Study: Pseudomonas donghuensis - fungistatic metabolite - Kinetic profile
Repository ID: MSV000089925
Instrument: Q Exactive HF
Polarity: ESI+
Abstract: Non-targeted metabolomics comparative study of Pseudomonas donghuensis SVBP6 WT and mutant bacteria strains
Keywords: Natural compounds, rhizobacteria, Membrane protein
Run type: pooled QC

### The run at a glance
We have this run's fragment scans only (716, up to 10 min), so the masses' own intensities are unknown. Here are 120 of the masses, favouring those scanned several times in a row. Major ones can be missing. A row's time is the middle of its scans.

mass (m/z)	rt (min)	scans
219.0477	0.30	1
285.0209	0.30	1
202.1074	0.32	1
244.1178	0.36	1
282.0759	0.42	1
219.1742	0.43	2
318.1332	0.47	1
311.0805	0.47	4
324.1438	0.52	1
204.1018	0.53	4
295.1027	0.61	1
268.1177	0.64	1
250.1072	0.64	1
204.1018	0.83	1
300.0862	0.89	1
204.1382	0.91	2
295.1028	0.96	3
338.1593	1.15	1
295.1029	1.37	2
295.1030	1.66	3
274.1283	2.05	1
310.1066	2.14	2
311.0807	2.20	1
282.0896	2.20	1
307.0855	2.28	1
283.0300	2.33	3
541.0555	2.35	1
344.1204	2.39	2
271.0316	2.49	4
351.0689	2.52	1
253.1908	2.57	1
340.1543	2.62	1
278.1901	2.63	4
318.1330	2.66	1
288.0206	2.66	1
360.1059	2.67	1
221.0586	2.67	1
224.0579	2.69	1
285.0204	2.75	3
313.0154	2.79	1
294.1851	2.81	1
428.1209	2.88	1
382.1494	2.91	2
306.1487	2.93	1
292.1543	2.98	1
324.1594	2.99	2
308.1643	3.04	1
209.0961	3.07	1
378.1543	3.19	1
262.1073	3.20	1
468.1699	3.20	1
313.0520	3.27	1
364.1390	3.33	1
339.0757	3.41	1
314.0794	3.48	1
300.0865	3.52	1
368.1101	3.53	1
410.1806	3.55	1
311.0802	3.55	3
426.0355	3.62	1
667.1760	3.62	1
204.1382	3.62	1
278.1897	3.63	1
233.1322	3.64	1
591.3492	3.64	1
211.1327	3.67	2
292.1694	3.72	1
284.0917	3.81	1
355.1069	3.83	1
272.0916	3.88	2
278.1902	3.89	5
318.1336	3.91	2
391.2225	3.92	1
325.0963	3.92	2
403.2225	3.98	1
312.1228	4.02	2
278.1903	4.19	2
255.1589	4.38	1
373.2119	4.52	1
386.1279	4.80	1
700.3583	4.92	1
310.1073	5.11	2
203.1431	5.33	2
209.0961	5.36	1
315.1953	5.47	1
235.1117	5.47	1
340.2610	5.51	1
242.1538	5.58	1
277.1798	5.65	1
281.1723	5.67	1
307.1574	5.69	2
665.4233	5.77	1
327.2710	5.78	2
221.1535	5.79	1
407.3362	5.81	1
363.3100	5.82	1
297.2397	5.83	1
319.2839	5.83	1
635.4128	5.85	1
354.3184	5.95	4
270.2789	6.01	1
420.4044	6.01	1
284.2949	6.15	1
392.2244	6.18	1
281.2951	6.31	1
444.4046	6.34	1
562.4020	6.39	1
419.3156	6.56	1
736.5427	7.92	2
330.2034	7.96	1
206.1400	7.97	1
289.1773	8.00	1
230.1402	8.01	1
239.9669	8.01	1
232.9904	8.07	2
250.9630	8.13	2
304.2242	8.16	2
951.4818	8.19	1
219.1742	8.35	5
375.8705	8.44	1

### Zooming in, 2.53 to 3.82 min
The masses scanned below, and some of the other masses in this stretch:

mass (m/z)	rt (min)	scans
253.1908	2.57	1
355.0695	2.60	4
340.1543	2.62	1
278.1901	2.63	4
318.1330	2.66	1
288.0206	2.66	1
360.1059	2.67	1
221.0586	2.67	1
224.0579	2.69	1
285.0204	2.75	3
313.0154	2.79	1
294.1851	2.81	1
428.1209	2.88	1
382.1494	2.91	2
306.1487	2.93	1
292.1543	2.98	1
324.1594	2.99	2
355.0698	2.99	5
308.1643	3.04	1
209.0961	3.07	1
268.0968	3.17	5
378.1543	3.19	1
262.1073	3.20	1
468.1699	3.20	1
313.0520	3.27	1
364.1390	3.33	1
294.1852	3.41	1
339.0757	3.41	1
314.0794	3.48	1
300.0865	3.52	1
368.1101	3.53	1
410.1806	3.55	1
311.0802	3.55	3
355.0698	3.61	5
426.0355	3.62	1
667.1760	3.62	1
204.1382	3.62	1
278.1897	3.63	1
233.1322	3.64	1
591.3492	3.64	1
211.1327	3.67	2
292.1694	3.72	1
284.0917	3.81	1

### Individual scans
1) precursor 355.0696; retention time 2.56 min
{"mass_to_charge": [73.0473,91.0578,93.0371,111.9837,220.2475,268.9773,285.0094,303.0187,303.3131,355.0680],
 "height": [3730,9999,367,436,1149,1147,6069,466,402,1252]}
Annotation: Likely siloxane background ion.

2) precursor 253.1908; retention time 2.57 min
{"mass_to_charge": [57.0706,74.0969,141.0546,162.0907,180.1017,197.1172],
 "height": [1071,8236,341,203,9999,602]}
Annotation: Ion formula probably C14H25N2O2+.
Fragment ions: 57.0706 = C4H9+ | 74.0969 = C4H12N+ | 180.1017 = C10H14NO2+ (loss of C4H11N)

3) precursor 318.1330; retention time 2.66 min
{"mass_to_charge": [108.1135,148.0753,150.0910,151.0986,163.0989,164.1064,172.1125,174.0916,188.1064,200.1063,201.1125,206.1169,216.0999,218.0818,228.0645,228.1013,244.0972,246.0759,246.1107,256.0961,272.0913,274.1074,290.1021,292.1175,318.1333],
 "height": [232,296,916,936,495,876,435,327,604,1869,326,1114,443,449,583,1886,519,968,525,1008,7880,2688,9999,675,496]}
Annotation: C17H20NO5+; most likely C17H19NO5 as [M+H]+. No structure assigned.
Fragment ions: 150.0910 = C9H12NO+ | 164.1064 = C10H14NO+ | 172.1125 = C12H14N+ | 188.1064 = C12H14NO+ | 200.1063 = C13H14NO+ | 206.1169 = C12H16NO2+ | 218.0818 = C12H12NO3+ | 228.1013 = C14H14NO2+ (loss of C3H6O3) | 244.0972 = C14H14NO3+ (loss of C3H6O2) | 246.0759 = C13H12NO4+ (loss of C4H8O) | 256.0961 = C15H14NO3+ (loss of C2H6O2) | 272.0913 = C15H14NO4+ (loss of C2H6O) | 274.1074 = C15H16NO4+ (loss of C2H4O) | 290.1021 = C15H16NO5+ (loss of C2H4) | 292.1175 = C15H18NO5+ (loss of C2H2) | 318.1333 = C17H20NO5+ (precursor)

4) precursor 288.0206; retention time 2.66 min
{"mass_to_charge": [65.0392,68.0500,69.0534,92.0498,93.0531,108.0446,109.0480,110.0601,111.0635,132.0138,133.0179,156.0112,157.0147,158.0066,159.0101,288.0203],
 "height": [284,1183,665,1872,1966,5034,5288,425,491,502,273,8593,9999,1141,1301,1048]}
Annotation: Ion formula C10H11ClN3O3S+; adduct and structure open.
Fragment ions: 68.0500 = C4H6N+ | 92.0498 = C6H6N+ | 108.0446 = C6H6NO+ | 110.0601 = C6H8NO+ | 156.0112 = C6H6NO2S+ | 159.0101 = C4H5N3O2S+• | 288.0203 = C10H11ClN3O3S+ (precursor)

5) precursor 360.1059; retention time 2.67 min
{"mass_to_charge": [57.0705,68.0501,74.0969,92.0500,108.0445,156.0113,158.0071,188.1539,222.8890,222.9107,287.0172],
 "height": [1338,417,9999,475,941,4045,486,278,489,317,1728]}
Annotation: By mass alone: 108.0445 C6H6NO+, 74.0969 C4H12N+.

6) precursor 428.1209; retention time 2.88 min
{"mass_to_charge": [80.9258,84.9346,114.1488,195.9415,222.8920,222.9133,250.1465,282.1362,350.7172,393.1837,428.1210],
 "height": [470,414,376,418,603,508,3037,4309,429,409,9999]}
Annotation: Candidate ion formulas, none certain: C17H23N3O8P+ 0.20.

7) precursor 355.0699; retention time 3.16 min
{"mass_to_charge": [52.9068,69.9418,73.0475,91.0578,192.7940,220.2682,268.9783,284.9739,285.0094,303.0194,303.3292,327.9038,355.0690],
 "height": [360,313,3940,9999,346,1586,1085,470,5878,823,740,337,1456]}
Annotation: Likely siloxane background ion.

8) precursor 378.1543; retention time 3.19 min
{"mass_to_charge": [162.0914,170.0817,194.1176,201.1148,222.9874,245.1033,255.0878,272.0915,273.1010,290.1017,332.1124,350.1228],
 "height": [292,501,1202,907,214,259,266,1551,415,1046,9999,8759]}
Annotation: Ion formula probably C19H24NO7+.
Fragment ions: 170.0817 = C8H12NO3+ | 194.1176 = C11H16NO2+ | 272.0915 = C15H14NO4+ | 290.1017 = C15H16NO5+ (loss of C4H8O2) | 332.1124 = C17H18NO6+ (loss of C2H6O) | 350.1228 = C17H20NO7+ (loss of C2H4)

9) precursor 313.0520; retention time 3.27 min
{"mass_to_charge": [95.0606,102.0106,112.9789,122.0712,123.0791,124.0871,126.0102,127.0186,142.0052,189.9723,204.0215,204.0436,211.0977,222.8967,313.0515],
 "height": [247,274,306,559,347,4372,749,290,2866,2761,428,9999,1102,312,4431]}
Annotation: Ion formula C12H14ClN4O2S+; adduct and structure open. Class: Benzene and substituted derivatives.
Fragment ions: 122.0712 = C6H8N3+ | 124.0871 = C6H10N3+ | 126.0102 = C6H5ClN+ | 142.0052 = C6H5ClNO+ | 189.9723 = C6H5ClNO2S+ | 204.0215 = C11H7ClNO+ | 211.0977 = C12H11N4+ | 313.0515 = C12H14ClN4O2S+ (precursor)

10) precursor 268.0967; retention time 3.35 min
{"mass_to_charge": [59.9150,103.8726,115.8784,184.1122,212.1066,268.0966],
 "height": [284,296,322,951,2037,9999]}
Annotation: Ion formula C16H14NO3+; adduct and structure open.
Fragment ions: 184.1122 = C13H14N+ (loss of C3O3) | 212.1066 = C14H14NO+ (loss of C2O2) | 268.0966 = C16H14NO3+ (precursor)

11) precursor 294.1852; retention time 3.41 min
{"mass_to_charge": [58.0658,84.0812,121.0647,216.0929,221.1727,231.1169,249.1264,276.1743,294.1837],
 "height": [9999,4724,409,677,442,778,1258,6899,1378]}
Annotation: [M+H]+ of C20H23NO; best candidate, uncertain: E-10-Hydroxyamitriptyline, CN(C)CCC=C1c2ccccc2CC(O)c2ccccc21. Class: Dibenzocycloheptenes.
Structure candidates for C20H23NO [M+H]+, most likely first: E-10-Hydroxyamitriptyline, CN(C)CCC=C1c2ccccc2CC(O)c2ccccc21 70% | CN(C)CCCC1(O)c2ccccc2C=Cc2ccccc21 7% | not listed 23%
Fragment ions: 58.0658 = C3H8N+ | 84.0812 = C5H10N+ | 121.0647 = C8H9O+ | 231.1169 = C18H15+ | 276.1743 = C20H22N+ (loss of H2O) | 294.1837 = C20H24NO+ (precursor)

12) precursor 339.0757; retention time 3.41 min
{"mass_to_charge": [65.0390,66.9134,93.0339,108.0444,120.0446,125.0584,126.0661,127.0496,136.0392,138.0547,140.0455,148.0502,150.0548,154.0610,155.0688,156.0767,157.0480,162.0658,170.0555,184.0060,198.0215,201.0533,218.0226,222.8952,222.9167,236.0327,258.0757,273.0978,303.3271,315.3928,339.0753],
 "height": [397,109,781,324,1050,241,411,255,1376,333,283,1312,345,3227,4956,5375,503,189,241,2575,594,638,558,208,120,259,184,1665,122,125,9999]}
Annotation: [M+H]+ of C13H14N4O5S; a weak lead is COc1cc(NS(=O)(=O)c2ccc(NC=O)cc2)nc(OC)n1 or something close to it. Class: Benzene and substituted derivatives.
Structure candidates for C13H14N4O5S [M+H]+, most likely first: COc1cc(NS(=O)(=O)c2ccc(NC=O)cc2)nc(OC)n1 31% | COc1cc(OC)nc(NS(=O)(=O)c2ccc(NC=O)cc2)n1 (in silico) 6% | not listed 63%
Fragment ions: 65.0390 = C5H5+ | 93.0339 = C6H5O+ | 108.0444 = C6H6NO+ | 120.0446 = C7H6NO+ | 126.0661 = C5H8N3O+ | 127.0496 = C5H7N2O2+ | 136.0392 = C7H6NO2+ | 138.0547 = C7H8NO2+ | 140.0455 = C5H6N3O2+ | 148.0502 = C7H6N3O+ | 154.0610 = C6H8N3O2+ | 155.0688 = C6H9N3O2+• | 156.0767 = C6H10N3O2+ | 170.0555 = C6H8N3O3+ | 184.0060 = C7H6NO3S+ | 198.0215 = C8H8NO3S+ | 218.0226 = C6H8N3O4S+ | 273.0978 = C13H13N4O3+ (loss of H2O2S) | 339.0753 = C13H15N4O5S+ (precursor)

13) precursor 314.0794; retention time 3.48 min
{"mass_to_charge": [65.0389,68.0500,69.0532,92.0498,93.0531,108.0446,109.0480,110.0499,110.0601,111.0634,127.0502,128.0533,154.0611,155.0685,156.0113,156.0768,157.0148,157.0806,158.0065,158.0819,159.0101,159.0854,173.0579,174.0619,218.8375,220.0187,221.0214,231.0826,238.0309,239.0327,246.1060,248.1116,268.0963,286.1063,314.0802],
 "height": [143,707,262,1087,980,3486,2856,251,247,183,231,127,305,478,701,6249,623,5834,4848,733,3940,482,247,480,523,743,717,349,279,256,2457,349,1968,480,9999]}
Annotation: By mass alone: 156.0768 C6H10N3O2+, 108.0446 C6H6NO+, 92.0498 C6H6N+, 68.0500 C4H6N+.

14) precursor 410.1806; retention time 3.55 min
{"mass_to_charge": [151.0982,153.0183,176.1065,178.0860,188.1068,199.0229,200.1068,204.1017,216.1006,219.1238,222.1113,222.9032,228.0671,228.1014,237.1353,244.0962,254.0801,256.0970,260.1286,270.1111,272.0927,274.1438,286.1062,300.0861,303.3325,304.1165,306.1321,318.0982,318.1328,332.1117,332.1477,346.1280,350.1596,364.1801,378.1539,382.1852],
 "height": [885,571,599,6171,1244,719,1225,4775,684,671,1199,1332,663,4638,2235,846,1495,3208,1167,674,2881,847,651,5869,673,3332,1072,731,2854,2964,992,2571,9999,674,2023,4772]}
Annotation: C20H28NO8+; most likely C20H27NO8 as [M+H]+. No structure assigned.
Fragment ions: 153.0183 = C7H5O4+ | 176.1065 = C11H14NO+ | 178.0860 = C10H12NO2+ | 188.1068 = C12H14NO+ | 199.0229 = C8H7O6+ | 200.1068 = C13H14NO+ | 204.1017 = C12H14NO2+ | 228.1014 = C14H14NO2+ | 237.1353 = C13H19NO3+• | 244.0962 = C14H14NO3+ | 260.1286 = C15H18NO3+ | 274.1438 = C16H20NO3+ | 304.1165 = C13H20O8+• | 318.1328 = C17H20NO5+ (loss of C3H8O3) | 346.1280 = C18H20NO6+ | 350.1596 = C18H24NO6+ (loss of C2H4O2) | 378.1539 = C19H24NO7+ (loss of CH4O) | 382.1852 = C19H28NO7+ (loss of CO)

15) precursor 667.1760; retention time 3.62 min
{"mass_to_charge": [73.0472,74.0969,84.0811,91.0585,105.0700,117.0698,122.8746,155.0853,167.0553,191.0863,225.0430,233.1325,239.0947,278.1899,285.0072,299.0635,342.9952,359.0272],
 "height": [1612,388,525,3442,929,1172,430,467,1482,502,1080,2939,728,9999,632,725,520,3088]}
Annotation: By mass alone: 117.0698 C9H9+, 105.0700 C8H9+, 84.0811 C5H10N+.

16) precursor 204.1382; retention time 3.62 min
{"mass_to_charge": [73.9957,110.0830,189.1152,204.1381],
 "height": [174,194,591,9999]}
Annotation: Ion formula C13H18NO+; adduct and structure open.
Structure candidates, most likely first: COc1cc2c3c(c1)CCCN3CCC2 as [M+H]+ 34% | 5-Methoxy-1,2,3,3-tetramethyl-3H-indolium, COc1ccc2c(c1)C(C)(C)C(C)=[N+]2C as [M]+ 3% | not listed 63%
Fragment ions: 189.1152 = C12H15NO+• | 204.1381 = C13H18NO+ (precursor)

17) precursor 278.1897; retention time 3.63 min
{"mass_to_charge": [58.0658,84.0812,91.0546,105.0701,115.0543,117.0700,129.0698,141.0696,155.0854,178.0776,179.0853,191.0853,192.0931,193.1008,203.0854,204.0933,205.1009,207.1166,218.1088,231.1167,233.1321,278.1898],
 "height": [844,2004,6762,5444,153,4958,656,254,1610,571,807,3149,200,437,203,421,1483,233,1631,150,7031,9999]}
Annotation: Level 2: Amitriptyline | C20H23N | [M+H]+ | CN(C)CCC=C1c2ccccc2CCc2ccccc21. Belongs to Benzenoids / Dibenzocycloheptenes.
Fragment ions: 58.0658 = C3H8N+ dimethyliminium | 84.0812 = C5H10N+ | 91.0546 = C7H7+ benzyl/tropylium | 105.0701 = C8H9+ | 115.0543 = C9H7+ | 117.0700 = C9H9+ | 129.0698 = C10H9+ | 141.0696 = C11H9+ | 155.0854 = C12H11+ | 179.0853 = C14H11+ (loss of C6H13N) | 191.0853 = C15H11+ (loss of C5H13N) | 193.1008 = C15H13+ (loss of C5H11N) | 205.1009 = C16H13+ from *C=C1c2ccccc2CCc2ccccc21 | 207.1166 = C16H15+ from *C=C1c2ccccc2CCc2ccccc21 | 218.1088 = C17H14+• | 233.1321 = C18H17+ (loss of C2H7N) | 278.1898 = C20H24N+ (precursor)

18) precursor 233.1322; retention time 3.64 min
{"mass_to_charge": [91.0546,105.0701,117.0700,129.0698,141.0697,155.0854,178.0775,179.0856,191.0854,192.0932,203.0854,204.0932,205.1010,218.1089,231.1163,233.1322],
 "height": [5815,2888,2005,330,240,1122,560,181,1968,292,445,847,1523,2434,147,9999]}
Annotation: Ion formula C18H17+; adduct and structure open.
Fragment ions: 91.0546 = C7H7+ | 105.0701 = C8H9+ | 117.0700 = C9H9+ | 129.0698 = C10H9+ | 141.0697 = C11H9+ (loss of C7H8) | 155.0854 = C12H11+ (loss of C6H6) | 191.0854 = C15H11+ (loss of C3H6) | 203.0854 = C16H11+ (loss of C2H6) | 204.0932 = C16H12+• | 205.1010 = C16H13+ (loss of C2H4) | 218.1089 = C17H14+• | 233.1322 = C18H17+ (precursor)

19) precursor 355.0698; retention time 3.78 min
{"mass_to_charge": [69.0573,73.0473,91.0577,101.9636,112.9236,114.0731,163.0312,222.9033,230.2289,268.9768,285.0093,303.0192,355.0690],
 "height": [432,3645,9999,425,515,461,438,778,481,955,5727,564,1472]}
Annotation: Likely siloxane background ion.

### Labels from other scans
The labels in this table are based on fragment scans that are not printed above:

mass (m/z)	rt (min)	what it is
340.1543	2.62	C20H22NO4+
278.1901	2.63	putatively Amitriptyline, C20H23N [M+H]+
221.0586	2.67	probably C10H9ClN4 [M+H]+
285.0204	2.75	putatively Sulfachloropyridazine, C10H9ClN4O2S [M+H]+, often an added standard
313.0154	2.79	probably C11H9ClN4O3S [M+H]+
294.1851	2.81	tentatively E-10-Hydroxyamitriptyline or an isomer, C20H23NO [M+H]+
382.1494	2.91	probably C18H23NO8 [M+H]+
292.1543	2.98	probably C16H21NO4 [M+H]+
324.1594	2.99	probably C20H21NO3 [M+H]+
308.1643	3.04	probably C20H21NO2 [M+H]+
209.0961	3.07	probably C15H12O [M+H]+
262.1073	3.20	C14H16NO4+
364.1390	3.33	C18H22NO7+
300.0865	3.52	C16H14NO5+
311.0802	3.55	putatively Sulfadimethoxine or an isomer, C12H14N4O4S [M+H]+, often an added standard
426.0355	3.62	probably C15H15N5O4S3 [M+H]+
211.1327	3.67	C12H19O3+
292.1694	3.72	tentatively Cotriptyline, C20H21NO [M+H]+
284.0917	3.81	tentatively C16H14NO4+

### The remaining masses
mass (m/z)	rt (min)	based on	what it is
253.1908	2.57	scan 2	tentatively C14H25N2O2+
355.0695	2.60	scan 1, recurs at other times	probably a siloxane background ion (perhaps background, or a peak's tail)
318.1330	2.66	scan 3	probably C17H19NO5 [M+H]+
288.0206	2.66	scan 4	C10H11ClN3O3S+
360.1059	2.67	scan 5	unlabelled
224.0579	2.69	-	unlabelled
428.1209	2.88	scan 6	unlabelled
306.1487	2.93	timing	probably [M+H-H2O]+ of the molecule that gives 324.1594 (C20H21NO3)
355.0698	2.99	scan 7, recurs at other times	probably a siloxane background ion (perhaps background, or a peak's tail)
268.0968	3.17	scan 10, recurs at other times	C16H14NO3+ (perhaps background, or a peak's tail)
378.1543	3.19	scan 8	tentatively C19H24NO7+
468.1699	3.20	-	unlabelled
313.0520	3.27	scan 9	C12H14ClN4O2S+
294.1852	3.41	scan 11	tentatively E-10-Hydroxyamitriptyline, C20H23NO [M+H]+
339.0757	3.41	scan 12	tentatively COc1cc(NS(=O)(=O)c2ccc(NC=O)cc2)nc(OC)n1 or an isomer, C13H14N4O5S [M+H]+
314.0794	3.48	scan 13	unlabelled
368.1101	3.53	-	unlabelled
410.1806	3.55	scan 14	probably C20H27NO8 [M+H]+
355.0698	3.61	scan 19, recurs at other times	probably a siloxane background ion (perhaps background, or a peak's tail)
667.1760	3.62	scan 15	unlabelled
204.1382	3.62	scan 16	C13H18NO+
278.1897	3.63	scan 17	putatively Amitriptyline, C20H23N [M+H]+
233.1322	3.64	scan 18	C18H17+
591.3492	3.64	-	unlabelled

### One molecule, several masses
- At 2.99 min, 2 masses probably come from one molecule, C20H21NO3: 324.1594 [M+H]+ and 306.1487 [M+H-H2O]+.